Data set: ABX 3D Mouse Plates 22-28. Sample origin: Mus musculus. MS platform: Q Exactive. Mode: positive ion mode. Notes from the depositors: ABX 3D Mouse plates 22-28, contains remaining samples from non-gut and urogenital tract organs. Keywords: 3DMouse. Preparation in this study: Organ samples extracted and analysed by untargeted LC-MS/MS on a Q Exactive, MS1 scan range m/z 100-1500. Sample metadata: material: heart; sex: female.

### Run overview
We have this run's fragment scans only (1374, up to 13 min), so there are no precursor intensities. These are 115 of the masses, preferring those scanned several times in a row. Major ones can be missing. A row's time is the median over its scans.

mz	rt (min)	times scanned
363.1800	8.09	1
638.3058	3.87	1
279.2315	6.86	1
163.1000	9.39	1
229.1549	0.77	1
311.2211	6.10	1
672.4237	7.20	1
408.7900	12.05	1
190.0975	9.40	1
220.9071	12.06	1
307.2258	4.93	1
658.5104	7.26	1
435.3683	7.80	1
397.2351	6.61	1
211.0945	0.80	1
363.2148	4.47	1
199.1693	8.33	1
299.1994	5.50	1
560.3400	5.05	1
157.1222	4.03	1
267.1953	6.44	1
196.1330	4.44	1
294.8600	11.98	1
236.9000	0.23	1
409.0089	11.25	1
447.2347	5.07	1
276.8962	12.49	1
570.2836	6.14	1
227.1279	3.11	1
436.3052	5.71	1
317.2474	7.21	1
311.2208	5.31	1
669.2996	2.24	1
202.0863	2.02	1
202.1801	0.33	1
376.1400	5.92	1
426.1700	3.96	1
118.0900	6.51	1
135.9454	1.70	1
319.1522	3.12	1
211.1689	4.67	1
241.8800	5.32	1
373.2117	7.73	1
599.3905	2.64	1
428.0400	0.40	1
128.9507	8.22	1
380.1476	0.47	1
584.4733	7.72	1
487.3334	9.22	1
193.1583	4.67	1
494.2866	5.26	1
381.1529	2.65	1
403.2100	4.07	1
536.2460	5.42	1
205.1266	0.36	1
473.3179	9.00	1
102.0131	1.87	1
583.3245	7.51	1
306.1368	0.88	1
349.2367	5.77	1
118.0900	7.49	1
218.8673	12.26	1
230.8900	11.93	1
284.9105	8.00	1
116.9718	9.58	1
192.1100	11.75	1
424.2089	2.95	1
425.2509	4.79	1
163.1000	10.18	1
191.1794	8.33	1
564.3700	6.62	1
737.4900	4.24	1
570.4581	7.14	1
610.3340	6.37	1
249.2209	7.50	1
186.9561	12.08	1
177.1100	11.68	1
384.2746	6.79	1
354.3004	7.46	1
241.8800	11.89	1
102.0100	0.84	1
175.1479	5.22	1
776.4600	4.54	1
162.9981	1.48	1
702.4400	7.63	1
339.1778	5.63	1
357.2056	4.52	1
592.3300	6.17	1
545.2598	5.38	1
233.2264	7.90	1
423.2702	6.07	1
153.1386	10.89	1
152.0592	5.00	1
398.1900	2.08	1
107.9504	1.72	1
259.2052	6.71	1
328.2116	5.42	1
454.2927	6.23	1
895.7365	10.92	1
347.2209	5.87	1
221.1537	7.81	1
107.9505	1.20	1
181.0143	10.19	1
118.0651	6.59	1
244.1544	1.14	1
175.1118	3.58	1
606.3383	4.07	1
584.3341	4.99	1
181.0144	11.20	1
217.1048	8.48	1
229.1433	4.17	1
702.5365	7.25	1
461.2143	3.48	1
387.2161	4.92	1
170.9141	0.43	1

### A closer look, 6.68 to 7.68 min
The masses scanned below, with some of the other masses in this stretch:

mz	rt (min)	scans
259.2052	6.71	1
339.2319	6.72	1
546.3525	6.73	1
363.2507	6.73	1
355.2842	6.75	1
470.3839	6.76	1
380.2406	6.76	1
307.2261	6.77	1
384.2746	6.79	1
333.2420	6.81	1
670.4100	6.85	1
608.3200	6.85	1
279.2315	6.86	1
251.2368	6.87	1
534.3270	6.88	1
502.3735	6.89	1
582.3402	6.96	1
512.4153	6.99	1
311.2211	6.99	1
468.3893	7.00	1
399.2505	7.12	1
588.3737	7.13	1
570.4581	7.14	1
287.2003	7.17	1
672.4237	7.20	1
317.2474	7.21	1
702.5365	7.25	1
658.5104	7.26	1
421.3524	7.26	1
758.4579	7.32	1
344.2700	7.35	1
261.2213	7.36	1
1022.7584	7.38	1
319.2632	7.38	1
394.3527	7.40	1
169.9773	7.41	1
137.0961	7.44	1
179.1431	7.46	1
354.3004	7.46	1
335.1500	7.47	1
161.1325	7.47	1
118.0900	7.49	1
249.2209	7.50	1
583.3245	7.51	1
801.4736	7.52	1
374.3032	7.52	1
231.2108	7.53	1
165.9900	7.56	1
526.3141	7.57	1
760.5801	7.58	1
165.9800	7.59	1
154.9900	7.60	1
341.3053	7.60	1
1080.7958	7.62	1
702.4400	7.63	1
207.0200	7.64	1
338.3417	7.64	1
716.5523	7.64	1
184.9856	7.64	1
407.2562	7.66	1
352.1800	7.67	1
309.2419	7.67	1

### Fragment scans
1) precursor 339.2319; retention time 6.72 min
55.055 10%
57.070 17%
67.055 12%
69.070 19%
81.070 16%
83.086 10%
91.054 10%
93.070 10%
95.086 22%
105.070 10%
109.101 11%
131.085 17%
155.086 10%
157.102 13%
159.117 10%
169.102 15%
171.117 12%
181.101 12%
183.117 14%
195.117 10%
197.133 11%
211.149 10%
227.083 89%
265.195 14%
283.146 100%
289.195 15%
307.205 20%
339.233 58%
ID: Composition C23H31O2+; not identified further. A better scan would help confirm this.

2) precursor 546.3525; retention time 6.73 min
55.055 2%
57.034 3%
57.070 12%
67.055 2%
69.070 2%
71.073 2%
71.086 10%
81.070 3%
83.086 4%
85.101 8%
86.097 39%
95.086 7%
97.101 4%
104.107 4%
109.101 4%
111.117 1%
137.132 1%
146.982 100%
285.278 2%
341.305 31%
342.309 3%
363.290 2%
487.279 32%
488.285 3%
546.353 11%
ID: Losses from the precursor: C3H9N to 487.279. C26H54NNaO7P+; most likely C26H54NO7P as [M+Na]+. No structure assigned. Likely class: Glycerophospholipids.

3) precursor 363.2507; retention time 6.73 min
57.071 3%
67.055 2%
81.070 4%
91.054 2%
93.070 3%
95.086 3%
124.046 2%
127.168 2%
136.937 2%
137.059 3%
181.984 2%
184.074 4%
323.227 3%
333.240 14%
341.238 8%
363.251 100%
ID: Losses from the precursor: CH2O to 333.240. Best ion formula, uncertain: C20H36NaO4+. A better scan would help confirm this.
Ranked candidates for C20H36O4 [M+Na]+: Bis(2-ethylhexyl), CCCCC(CC)COC(=O)C=CC(=O)OCC(CC)CCCC 21%; something else 79%

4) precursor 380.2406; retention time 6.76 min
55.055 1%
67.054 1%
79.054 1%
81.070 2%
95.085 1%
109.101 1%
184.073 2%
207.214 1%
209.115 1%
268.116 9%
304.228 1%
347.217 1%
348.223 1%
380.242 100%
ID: Best ion formula, uncertain: C19H35NNaO5+.

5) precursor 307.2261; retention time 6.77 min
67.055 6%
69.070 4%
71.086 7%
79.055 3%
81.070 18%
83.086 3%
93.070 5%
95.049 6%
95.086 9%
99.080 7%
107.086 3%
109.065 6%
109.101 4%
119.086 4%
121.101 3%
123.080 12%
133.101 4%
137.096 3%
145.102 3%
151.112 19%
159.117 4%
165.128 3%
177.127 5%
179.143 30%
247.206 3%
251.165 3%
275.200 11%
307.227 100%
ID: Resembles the [M+H-H2O]+ spectrum of FA 18:3;O (m/z 277.2162); the precursor differs by +CH2O. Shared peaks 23, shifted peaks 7. Ion formula C19H31O3+. The formula is firmer than the structure.

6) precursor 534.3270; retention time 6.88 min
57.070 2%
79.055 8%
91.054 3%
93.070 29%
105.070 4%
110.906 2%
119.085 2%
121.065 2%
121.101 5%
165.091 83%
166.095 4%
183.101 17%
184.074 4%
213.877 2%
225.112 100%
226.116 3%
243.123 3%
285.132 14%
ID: C26H48NO10+; most likely C26H44O10 as [M+NH4]+. No structure assigned.

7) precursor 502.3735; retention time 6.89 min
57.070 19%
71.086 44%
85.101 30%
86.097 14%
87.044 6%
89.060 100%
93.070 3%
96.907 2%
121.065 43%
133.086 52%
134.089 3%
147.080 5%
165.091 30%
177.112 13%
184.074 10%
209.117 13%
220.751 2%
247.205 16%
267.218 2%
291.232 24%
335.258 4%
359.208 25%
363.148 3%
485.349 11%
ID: Composition C27H52NO7+; not identified further.

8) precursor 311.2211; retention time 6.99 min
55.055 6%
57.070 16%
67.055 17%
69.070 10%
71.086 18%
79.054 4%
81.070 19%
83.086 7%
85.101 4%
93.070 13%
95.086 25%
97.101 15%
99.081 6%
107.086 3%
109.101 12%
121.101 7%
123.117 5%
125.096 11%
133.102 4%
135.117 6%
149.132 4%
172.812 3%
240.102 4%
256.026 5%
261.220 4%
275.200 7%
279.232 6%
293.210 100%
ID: Level 3: related to the [M+H-H2O]+ ion of 8-hydroxy-8-(3-octyloxiran-2-yl)octanoic acid, CCCCCCCCC1OC1C(O)CCCCCCC(=O)O, with +O -H2 (+13.9793 Da). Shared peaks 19, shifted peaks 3. That gives C18H31O4+. The link is tentative.

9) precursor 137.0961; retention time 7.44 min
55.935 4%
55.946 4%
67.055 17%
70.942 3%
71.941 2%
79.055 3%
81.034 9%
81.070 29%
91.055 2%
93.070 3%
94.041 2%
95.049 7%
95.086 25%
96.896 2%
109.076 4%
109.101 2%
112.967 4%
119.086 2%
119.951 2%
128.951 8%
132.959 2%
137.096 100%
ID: Losses from the precursor: C2H2O to 95.086, C3H6 to 95.049, C4H8 to 81.034. Composition C9H13O+; not identified further. A better scan would help confirm this.

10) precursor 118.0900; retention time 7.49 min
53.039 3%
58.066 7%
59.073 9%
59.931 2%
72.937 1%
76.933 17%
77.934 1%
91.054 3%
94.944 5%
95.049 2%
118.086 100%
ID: No formula scored well. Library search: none.

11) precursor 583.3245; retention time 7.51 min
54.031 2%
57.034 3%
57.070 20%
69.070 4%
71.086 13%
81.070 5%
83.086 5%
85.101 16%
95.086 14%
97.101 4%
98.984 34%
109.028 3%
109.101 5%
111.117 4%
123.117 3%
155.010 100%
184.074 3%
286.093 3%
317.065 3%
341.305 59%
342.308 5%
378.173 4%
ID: Probably LPI 18:0, C27H53O12P, as [M+H-H2O]+.

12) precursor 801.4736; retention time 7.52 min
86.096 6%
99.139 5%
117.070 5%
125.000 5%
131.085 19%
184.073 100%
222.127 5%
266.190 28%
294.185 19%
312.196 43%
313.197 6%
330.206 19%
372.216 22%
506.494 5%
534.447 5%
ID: Low-mass fragments fit 131.085 C10H11+, 117.070 C9H9+, 86.096 C5H12N+. No formula scored well. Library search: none.

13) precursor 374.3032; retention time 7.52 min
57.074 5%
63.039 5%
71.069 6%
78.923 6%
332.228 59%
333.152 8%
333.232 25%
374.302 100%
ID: Composition C22H41NNaO2+; not identified further. This ion alone may not settle the call.

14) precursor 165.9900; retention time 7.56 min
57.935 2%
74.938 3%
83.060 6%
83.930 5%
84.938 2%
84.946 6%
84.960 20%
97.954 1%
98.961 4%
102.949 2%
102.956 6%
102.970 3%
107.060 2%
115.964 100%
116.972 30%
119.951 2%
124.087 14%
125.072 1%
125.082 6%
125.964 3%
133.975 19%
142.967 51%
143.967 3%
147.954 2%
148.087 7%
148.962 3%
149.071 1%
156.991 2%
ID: Reads as inorganic or metal-containing ion.

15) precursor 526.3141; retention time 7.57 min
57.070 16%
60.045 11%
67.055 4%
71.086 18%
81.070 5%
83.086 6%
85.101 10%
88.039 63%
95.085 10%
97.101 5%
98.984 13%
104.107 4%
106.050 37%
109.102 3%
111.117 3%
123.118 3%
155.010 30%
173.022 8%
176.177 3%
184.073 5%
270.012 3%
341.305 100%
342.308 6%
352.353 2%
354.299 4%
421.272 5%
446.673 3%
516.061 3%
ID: A weak lead: LPS 18:0, C24H48NO9P, [M+H]+.

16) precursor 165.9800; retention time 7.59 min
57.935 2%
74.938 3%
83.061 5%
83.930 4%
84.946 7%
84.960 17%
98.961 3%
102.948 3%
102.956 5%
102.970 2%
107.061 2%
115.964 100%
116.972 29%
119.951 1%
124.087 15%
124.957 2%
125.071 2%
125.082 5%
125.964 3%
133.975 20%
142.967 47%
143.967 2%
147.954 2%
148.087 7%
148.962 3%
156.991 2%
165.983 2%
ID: Reads as inorganic or metal-containing ion.

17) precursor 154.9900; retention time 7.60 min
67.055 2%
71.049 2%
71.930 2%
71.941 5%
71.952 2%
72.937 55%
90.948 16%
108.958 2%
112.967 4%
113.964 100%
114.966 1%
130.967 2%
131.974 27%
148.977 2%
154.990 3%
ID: Reads as inorganic or metal-containing ion.

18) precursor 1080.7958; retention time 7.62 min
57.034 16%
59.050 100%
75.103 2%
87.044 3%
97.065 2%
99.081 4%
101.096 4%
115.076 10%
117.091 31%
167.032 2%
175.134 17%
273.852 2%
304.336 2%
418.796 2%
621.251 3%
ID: Tentatively CC(O)COC(C)COC(C)COC(C)COC(C)COC(C)COC(C)COC(C)COC(C)COC(C)COC(C)COC(C)COC(C)COC(C)COC(C)COC(C)COC(C)COC(C)CO (C54H110O19, [M+NH4]+).
Ranked candidates for C54H110O19 [M+NH4]+: CC(O)COC(C)COC(C)COC(C)COC(C)COC(C)COC(C)COC(C)COC(C)COC(C)COC(C)COC(C)COC(C)COC(C)COC(C)COC(C)COC(C)COC(C)CO 56%; something else 44%

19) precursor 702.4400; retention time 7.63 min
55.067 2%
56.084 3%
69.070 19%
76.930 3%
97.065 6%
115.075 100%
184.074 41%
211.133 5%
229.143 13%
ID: Low-mass fragments fit 115.075 C6H11O2+, 97.065 C6H9O+, 69.070 C5H9+. Formula candidates: C36H64NO12+, score 0.14. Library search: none.

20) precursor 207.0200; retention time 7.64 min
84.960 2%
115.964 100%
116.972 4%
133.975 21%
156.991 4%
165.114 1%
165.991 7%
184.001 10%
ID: Reads as inorganic or metal-containing ion. A better scan would help confirm this.

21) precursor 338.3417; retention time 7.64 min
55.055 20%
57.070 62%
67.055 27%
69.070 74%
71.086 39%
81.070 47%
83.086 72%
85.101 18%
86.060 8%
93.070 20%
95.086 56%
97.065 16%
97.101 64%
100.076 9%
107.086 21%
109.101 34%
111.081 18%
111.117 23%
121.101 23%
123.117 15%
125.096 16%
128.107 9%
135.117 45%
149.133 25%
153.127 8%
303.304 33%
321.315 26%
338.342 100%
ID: Losses from the precursor: NH3 to 321.315, H2O + NH3 to 303.304. C22H44NO+; most likely C22H43NO as [M+H]+. No structure assigned. Likely class: Fatty Acyls.

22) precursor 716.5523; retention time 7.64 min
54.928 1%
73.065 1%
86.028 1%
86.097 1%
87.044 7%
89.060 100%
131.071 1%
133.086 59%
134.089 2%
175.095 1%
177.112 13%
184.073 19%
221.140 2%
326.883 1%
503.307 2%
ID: C36H78NO12+; most likely C36H74O12 as [M+NH4]+. No structure assigned. Likely class: Organooxygen compounds.
Ranked candidates for C36H74O12 [M+NH4]+: CCCCCCCCCCCCCCOCCOCCOCCOCCOCCOCCOCCOCCOCCOCCOCCO 46%; something else 54%

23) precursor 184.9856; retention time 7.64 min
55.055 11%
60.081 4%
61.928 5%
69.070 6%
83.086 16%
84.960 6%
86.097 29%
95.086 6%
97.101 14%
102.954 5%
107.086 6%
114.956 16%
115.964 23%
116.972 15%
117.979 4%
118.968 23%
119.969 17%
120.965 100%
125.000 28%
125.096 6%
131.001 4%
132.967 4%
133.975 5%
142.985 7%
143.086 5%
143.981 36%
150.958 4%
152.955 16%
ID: Reads as inorganic or metal-containing ion. A better scan would help confirm this.

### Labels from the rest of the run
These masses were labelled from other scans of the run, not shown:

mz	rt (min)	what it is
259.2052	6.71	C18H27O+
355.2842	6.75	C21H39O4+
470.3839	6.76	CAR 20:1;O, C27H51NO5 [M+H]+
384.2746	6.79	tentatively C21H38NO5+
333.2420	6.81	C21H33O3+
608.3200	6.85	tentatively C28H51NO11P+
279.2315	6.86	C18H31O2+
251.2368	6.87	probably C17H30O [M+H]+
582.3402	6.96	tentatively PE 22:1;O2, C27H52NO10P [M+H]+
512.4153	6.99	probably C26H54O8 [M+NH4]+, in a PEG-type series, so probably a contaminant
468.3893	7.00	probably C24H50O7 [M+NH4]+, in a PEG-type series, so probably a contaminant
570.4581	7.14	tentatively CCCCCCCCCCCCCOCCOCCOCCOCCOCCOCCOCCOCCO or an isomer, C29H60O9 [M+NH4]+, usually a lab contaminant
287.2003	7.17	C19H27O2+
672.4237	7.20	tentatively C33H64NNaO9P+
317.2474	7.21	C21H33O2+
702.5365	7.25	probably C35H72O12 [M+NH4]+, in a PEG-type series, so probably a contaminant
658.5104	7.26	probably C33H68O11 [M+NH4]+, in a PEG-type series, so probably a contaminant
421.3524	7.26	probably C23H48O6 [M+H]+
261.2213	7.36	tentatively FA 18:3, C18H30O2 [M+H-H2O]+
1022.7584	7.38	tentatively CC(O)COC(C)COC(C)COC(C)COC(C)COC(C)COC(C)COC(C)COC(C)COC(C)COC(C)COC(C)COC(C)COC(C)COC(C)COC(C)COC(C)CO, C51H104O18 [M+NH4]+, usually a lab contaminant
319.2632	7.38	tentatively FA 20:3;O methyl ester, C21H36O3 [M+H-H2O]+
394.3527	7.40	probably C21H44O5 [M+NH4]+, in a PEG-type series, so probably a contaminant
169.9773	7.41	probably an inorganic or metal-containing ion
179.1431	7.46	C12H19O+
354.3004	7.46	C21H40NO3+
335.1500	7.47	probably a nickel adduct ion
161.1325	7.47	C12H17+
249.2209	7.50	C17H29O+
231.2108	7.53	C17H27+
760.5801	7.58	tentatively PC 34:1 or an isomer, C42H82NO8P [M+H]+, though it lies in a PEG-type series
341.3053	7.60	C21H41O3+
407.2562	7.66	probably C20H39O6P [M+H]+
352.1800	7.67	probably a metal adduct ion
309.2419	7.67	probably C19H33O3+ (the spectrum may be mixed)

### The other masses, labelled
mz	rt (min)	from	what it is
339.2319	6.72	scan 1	probably C23H31O2+
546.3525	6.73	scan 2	probably C26H54NO7P [M+Na]+
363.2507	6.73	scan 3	tentatively C20H36NaO4+
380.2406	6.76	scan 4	tentatively C19H35NNaO5+
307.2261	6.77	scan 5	C19H31O3+
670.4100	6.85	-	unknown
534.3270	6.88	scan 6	probably C26H44O10 [M+NH4]+
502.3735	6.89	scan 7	C27H52NO7+
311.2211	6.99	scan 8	C18H31O4+
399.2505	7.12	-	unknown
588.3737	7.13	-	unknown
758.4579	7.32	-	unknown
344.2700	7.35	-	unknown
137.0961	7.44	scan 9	probably C9H13O+
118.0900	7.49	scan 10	unknown
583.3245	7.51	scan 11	likely LPI 18:0, C27H53O12P [M+H-H2O]+
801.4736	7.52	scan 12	unknown
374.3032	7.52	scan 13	probably C22H41NNaO2+
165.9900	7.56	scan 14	probably an inorganic or metal-containing ion
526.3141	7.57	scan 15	tentatively LPS 18:0, C24H48NO9P [M+H]+
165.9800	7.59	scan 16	probably an inorganic or metal-containing ion
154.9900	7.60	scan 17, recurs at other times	probably an inorganic or metal-containing ion (perhaps background, or a peak's tail)
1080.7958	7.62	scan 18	tentatively CC(O)COC(C)COC(C)COC(C)COC(C)COC(C)COC(C)COC(C)COC(C)COC(C)COC(C)COC(C)COC(C)COC(C)COC(C)COC(C)COC(C)COC(C)CO, C54H110O19 [M+NH4]+, usually a lab contaminant
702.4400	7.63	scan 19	unknown
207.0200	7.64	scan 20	probably an inorganic or metal-containing ion
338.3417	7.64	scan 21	probably C22H43NO [M+H]+
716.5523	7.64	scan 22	probably C36H74O12 [M+NH4]+, in a PEG-type series, so probably a contaminant
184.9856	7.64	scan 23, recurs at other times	probably an inorganic or metal-containing ion (perhaps background, or a peak's tail)